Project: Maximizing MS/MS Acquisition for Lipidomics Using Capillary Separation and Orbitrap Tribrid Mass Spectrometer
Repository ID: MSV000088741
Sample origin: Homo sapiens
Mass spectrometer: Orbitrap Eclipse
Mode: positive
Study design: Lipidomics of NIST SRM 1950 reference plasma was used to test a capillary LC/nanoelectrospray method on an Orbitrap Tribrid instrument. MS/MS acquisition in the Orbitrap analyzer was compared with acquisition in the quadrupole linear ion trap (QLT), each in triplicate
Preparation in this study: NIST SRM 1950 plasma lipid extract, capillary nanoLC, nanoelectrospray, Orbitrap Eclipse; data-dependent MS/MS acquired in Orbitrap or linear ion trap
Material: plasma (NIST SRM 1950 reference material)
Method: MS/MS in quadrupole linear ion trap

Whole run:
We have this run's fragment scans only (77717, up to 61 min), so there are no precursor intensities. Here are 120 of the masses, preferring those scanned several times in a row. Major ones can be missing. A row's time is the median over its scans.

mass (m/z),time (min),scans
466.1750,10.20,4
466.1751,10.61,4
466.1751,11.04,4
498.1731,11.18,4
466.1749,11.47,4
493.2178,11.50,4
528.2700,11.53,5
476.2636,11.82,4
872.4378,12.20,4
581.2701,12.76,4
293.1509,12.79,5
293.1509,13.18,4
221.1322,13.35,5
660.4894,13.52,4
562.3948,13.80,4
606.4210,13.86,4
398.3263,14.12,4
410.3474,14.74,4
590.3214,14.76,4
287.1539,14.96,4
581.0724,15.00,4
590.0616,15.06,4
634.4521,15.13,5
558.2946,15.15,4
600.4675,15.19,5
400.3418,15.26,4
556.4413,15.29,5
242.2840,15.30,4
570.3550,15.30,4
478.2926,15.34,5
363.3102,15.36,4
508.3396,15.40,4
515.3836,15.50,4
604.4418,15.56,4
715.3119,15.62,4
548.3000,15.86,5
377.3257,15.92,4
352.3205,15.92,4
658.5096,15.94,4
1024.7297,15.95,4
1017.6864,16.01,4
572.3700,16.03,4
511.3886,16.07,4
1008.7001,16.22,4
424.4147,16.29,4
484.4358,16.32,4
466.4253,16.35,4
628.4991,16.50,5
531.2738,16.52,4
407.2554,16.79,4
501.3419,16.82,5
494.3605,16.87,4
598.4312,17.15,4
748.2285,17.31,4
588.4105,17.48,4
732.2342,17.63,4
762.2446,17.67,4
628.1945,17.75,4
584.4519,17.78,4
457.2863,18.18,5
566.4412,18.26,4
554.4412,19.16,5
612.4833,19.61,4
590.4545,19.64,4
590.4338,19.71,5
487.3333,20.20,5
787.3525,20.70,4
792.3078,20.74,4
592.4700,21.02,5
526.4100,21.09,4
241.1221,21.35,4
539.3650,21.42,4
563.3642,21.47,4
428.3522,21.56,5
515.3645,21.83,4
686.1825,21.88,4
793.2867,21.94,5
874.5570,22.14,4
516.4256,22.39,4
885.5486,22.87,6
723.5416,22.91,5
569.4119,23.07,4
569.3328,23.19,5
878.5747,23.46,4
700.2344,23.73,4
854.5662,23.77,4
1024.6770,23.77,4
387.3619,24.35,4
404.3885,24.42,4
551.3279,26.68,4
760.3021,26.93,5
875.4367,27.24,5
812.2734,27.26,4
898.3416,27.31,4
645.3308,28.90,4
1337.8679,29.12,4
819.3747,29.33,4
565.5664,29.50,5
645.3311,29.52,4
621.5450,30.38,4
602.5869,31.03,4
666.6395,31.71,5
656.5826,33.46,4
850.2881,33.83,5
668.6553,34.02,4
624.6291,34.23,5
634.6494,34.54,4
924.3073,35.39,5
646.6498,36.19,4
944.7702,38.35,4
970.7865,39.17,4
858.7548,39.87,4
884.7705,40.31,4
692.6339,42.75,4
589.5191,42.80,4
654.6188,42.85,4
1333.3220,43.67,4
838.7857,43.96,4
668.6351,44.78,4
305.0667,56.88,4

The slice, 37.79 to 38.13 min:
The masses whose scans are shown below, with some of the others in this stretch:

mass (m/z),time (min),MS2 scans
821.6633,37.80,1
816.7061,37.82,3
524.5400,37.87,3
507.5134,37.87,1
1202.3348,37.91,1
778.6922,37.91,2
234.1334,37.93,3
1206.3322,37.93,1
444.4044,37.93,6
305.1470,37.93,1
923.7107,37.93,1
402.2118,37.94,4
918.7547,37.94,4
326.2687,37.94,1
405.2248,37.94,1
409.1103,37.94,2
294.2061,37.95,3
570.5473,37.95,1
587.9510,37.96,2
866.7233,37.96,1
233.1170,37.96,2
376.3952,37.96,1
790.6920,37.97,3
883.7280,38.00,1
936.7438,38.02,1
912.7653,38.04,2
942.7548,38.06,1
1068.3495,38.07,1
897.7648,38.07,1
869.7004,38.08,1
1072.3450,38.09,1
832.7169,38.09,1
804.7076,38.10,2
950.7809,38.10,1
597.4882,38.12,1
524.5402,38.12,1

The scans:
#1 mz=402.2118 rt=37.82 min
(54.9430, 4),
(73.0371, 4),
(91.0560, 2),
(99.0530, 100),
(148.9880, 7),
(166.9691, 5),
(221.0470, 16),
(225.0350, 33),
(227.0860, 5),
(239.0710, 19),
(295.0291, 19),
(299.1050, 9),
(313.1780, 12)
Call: Likely siloxane background ion. A better scan would help confirm this.

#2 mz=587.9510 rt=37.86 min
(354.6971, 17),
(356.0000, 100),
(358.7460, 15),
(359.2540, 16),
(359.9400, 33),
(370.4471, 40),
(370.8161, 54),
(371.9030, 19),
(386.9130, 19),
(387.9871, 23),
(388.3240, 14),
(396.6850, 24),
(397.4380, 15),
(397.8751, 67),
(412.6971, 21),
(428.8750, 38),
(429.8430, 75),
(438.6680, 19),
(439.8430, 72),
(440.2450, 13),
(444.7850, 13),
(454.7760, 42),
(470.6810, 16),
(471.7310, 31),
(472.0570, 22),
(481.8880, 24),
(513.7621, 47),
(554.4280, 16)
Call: Likely inorganic or metal-containing ion.

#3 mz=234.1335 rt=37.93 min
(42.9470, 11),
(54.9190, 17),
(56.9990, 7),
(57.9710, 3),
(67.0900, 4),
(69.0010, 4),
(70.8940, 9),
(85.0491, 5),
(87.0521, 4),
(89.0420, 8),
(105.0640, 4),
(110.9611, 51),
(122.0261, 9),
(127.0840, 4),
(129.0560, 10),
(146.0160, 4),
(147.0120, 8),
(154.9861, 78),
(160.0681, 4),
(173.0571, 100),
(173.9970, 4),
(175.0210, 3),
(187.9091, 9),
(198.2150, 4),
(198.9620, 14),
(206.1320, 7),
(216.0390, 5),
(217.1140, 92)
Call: Best ion formula, uncertain: C10H20NO5+. A better scan would help confirm this. Some main peaks are unassigned, so the spectrum may be mixed.

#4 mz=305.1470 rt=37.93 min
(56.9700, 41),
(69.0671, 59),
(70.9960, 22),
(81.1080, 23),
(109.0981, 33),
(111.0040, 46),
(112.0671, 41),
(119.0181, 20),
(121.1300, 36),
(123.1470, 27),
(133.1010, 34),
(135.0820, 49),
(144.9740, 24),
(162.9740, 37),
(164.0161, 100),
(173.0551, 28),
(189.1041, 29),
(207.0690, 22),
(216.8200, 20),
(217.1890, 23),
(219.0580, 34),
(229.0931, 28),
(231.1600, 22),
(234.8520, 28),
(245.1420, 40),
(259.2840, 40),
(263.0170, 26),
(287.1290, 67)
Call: Best ion formula, uncertain: C14H22N2NaO4+. This ion alone may not settle the call. Some main peaks are unassigned, so the spectrum may be mixed.

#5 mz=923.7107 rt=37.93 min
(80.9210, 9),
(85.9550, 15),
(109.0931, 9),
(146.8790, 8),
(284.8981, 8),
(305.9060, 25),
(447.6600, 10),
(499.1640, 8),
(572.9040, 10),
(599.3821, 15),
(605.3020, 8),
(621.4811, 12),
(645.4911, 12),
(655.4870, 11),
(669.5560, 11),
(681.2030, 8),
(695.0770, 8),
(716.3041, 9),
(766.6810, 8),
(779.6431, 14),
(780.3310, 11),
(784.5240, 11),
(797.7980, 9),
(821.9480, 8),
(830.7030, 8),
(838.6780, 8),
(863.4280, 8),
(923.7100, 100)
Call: Best ion formula, uncertain: C59H96NaO6+. This ion alone may not settle the call.

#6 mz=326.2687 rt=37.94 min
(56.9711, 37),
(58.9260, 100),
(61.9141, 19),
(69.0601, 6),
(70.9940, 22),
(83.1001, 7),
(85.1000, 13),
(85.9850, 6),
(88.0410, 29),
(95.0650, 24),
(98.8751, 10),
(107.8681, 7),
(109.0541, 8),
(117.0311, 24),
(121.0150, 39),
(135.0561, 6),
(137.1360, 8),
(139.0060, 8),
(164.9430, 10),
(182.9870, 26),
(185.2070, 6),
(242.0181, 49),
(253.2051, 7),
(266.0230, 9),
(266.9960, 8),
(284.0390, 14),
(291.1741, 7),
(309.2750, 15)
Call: Best ion formula, uncertain: C19H36NO3+. Some main peaks are unassigned, so the spectrum may be mixed.

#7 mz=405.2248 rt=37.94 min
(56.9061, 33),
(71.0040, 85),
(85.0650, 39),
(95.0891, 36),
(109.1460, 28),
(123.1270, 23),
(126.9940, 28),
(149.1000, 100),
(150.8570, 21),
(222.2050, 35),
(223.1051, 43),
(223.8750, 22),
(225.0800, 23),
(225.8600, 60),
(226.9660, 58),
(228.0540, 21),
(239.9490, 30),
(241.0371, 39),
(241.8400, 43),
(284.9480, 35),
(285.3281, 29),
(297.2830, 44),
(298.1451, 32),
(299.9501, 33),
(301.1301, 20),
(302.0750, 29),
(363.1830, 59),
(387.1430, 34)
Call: Best ion formula, uncertain: C21H34NaO6+. This ion alone may not settle the call. Some main peaks are unassigned, so the spectrum may be mixed.

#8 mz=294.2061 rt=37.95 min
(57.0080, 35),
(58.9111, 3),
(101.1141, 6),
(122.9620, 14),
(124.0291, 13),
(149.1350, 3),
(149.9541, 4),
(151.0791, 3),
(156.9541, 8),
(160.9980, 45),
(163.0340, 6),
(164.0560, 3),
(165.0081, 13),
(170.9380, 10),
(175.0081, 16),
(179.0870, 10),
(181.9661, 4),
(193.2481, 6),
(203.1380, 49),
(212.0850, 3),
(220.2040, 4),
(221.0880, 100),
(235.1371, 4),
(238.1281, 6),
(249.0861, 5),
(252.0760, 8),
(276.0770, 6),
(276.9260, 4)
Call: Best ion formula, uncertain: C17H28NO3+. A better scan would help confirm this. Some main peaks are unassigned, so the spectrum may be mixed.

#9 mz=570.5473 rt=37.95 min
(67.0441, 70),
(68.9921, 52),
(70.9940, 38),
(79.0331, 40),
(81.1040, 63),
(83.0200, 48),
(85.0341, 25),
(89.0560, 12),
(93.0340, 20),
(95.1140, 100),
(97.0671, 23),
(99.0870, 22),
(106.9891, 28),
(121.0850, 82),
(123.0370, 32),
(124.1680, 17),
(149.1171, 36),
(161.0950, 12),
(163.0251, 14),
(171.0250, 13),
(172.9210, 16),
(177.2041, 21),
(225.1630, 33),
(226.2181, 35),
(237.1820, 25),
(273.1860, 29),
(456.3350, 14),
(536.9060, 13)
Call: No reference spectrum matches. Formula: undetermined.

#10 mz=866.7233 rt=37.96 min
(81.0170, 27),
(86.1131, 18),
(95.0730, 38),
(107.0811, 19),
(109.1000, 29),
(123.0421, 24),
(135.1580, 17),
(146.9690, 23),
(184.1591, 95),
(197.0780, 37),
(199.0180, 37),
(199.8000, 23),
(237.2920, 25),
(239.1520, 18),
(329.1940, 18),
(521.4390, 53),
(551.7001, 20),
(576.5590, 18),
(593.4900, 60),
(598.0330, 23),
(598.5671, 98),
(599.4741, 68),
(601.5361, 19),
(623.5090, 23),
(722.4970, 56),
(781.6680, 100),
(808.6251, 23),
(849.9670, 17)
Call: Composition C55H96NO6+; not identified further.

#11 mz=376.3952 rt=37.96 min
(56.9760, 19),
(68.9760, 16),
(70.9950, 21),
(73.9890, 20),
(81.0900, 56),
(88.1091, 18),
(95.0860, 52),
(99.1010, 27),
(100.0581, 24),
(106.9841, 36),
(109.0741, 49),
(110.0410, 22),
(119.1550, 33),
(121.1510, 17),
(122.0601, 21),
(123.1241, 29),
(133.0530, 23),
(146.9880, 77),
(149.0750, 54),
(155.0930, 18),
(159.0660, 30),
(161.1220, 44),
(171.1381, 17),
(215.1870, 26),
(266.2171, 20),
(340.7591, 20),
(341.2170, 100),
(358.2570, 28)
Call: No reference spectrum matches. Formula: undetermined.

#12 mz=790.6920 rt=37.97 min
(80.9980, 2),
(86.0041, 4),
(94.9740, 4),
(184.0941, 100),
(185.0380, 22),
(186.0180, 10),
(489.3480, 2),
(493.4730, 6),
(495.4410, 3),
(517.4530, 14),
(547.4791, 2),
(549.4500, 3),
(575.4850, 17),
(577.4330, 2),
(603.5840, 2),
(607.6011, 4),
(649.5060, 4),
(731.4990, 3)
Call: Best ion formula, uncertain: C49H92NO6+. Some main peaks are unassigned, so the spectrum may be mixed.

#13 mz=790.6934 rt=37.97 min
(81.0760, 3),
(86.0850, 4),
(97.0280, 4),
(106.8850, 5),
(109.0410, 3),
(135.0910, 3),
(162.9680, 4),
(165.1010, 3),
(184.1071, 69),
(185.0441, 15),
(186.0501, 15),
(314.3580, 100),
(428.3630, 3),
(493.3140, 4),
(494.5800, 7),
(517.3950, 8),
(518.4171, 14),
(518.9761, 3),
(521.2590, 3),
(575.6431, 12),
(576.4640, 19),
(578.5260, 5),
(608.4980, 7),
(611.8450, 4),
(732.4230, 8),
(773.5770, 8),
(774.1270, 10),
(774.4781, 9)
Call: Best ion formula, uncertain: C49H92NO6+. A better scan would help confirm this. Some main peaks are unassigned, so the spectrum may be mixed.

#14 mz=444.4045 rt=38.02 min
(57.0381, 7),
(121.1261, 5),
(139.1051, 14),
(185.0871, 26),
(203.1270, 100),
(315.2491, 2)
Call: Best ion formula, uncertain: C26H54NO4+.
Possible structures for C26H50O4 [M+NH4]+ (probability):
  dioctan-2-yl decanedioate, CCCCCCC(C)OC(=O)CCCCCCCCC(=O)OC(C)CCCCCC 0.08
  Dioctyl sebacate, CCCCCCCCOC(=O)CCCCCCCCC(=O)OCCCCCCCC 0.03
  10-O-octan-2-yl 1-O-octyl decanedioate, CCCCCCCCOC(=O)CCCCCCCCC(=O)OC(C)CCCCCC 0.03
  not listed 0.86
Assigned peaks:
  203.1270 C10H19O4+

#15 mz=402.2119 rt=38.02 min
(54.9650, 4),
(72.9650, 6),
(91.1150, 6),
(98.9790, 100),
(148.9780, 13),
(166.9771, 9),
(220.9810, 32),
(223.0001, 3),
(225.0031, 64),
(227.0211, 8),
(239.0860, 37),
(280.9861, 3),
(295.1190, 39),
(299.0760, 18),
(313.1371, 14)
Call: Likely siloxane background ion. A better scan would help confirm this.

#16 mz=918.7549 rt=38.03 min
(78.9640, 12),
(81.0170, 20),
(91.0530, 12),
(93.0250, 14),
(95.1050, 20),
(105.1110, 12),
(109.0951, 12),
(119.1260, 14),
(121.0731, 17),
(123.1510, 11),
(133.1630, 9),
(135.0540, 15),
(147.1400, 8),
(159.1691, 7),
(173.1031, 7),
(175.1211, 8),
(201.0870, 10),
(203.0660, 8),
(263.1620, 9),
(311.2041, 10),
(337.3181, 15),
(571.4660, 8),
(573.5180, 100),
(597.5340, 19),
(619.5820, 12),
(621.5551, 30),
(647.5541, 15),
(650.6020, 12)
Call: Best ion formula, uncertain: C59H100NO6+. Some main peaks are unassigned, so the spectrum may be mixed.

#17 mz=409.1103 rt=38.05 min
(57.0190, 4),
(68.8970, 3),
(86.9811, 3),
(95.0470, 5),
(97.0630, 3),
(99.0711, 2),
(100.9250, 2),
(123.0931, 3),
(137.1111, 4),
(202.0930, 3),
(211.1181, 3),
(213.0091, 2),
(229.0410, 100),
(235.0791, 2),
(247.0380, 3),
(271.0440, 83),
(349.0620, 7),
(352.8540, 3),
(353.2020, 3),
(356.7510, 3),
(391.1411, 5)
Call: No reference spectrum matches. Formula: undetermined.

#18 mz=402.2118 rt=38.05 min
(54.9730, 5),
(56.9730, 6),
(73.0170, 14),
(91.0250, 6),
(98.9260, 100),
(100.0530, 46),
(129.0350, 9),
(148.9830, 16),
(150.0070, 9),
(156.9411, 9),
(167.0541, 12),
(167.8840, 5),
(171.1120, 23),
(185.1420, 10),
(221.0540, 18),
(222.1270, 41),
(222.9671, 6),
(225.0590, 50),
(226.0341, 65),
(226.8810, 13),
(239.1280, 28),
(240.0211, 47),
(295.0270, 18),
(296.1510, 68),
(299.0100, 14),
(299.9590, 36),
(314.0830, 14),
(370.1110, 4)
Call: Likely siloxane background ion. A better scan would help confirm this.

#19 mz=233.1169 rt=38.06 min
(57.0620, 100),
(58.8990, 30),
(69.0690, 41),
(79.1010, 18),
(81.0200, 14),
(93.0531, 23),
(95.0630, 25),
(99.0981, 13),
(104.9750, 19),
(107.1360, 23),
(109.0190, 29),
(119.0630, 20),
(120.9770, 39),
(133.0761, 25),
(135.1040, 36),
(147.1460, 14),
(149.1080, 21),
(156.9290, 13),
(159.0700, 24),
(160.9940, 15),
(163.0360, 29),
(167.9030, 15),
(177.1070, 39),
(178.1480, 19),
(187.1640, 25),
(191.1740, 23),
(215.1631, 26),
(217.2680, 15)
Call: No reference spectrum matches. Formula: undetermined.

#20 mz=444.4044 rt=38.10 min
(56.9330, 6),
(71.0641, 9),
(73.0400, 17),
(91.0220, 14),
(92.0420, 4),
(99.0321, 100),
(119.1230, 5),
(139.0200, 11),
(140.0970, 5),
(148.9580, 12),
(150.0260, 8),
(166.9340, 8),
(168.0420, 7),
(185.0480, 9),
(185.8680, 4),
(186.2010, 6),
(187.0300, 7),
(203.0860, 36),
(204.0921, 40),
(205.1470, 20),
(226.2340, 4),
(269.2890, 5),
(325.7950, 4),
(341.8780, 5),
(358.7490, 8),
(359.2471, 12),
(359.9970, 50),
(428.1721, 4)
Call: Best ion formula, uncertain: C26H54NO4+.

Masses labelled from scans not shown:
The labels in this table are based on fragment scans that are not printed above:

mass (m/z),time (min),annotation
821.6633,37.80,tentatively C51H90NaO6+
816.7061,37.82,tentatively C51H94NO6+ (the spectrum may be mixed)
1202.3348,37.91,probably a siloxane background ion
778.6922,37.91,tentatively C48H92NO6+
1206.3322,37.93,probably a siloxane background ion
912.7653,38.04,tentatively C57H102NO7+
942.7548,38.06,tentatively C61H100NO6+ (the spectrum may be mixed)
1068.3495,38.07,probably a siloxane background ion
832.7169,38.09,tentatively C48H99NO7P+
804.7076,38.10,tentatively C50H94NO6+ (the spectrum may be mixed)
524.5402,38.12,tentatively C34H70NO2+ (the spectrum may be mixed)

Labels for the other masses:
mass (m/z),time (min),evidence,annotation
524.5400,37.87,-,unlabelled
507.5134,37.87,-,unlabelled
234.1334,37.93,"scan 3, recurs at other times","tentatively C10H20NO5+ (the spectrum may be mixed) (perhaps background, or a peak's tail)"
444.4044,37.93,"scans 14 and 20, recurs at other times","tentatively C26H54NO4+ (perhaps background, or a peak's tail)"
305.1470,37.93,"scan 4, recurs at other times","tentatively C14H22N2NaO4+ (the spectrum may be mixed) (perhaps background, or a peak's tail)"
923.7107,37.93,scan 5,tentatively C59H96NaO6+
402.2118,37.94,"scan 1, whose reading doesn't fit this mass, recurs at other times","unlabelled (perhaps background, or a peak's tail)"
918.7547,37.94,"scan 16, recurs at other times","tentatively C59H100NO6+ (the spectrum may be mixed) (perhaps background, or a peak's tail)"
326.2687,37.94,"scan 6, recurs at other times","tentatively C19H36NO3+ (the spectrum may be mixed) (perhaps background, or a peak's tail)"
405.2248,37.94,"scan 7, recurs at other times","tentatively C21H34NaO6+ (the spectrum may be mixed) (perhaps background, or a peak's tail)"
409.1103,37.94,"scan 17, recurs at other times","unlabelled (perhaps background, or a peak's tail)"
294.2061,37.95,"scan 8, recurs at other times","tentatively C17H28NO3+ (the spectrum may be mixed) (perhaps background, or a peak's tail)"
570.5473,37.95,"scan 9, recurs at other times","unlabelled (perhaps background, or a peak's tail)"
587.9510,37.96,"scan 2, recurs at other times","probably an inorganic or metal-containing ion (perhaps background, or a peak's tail)"
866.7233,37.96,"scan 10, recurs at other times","probably C55H96NO6+ (perhaps background, or a peak's tail)"
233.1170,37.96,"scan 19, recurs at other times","unlabelled (perhaps background, or a peak's tail)"
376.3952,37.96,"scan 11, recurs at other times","unlabelled (perhaps background, or a peak's tail)"
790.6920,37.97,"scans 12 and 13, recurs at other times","tentatively C49H92NO6+ (the spectrum may be mixed) (perhaps background, or a peak's tail)"
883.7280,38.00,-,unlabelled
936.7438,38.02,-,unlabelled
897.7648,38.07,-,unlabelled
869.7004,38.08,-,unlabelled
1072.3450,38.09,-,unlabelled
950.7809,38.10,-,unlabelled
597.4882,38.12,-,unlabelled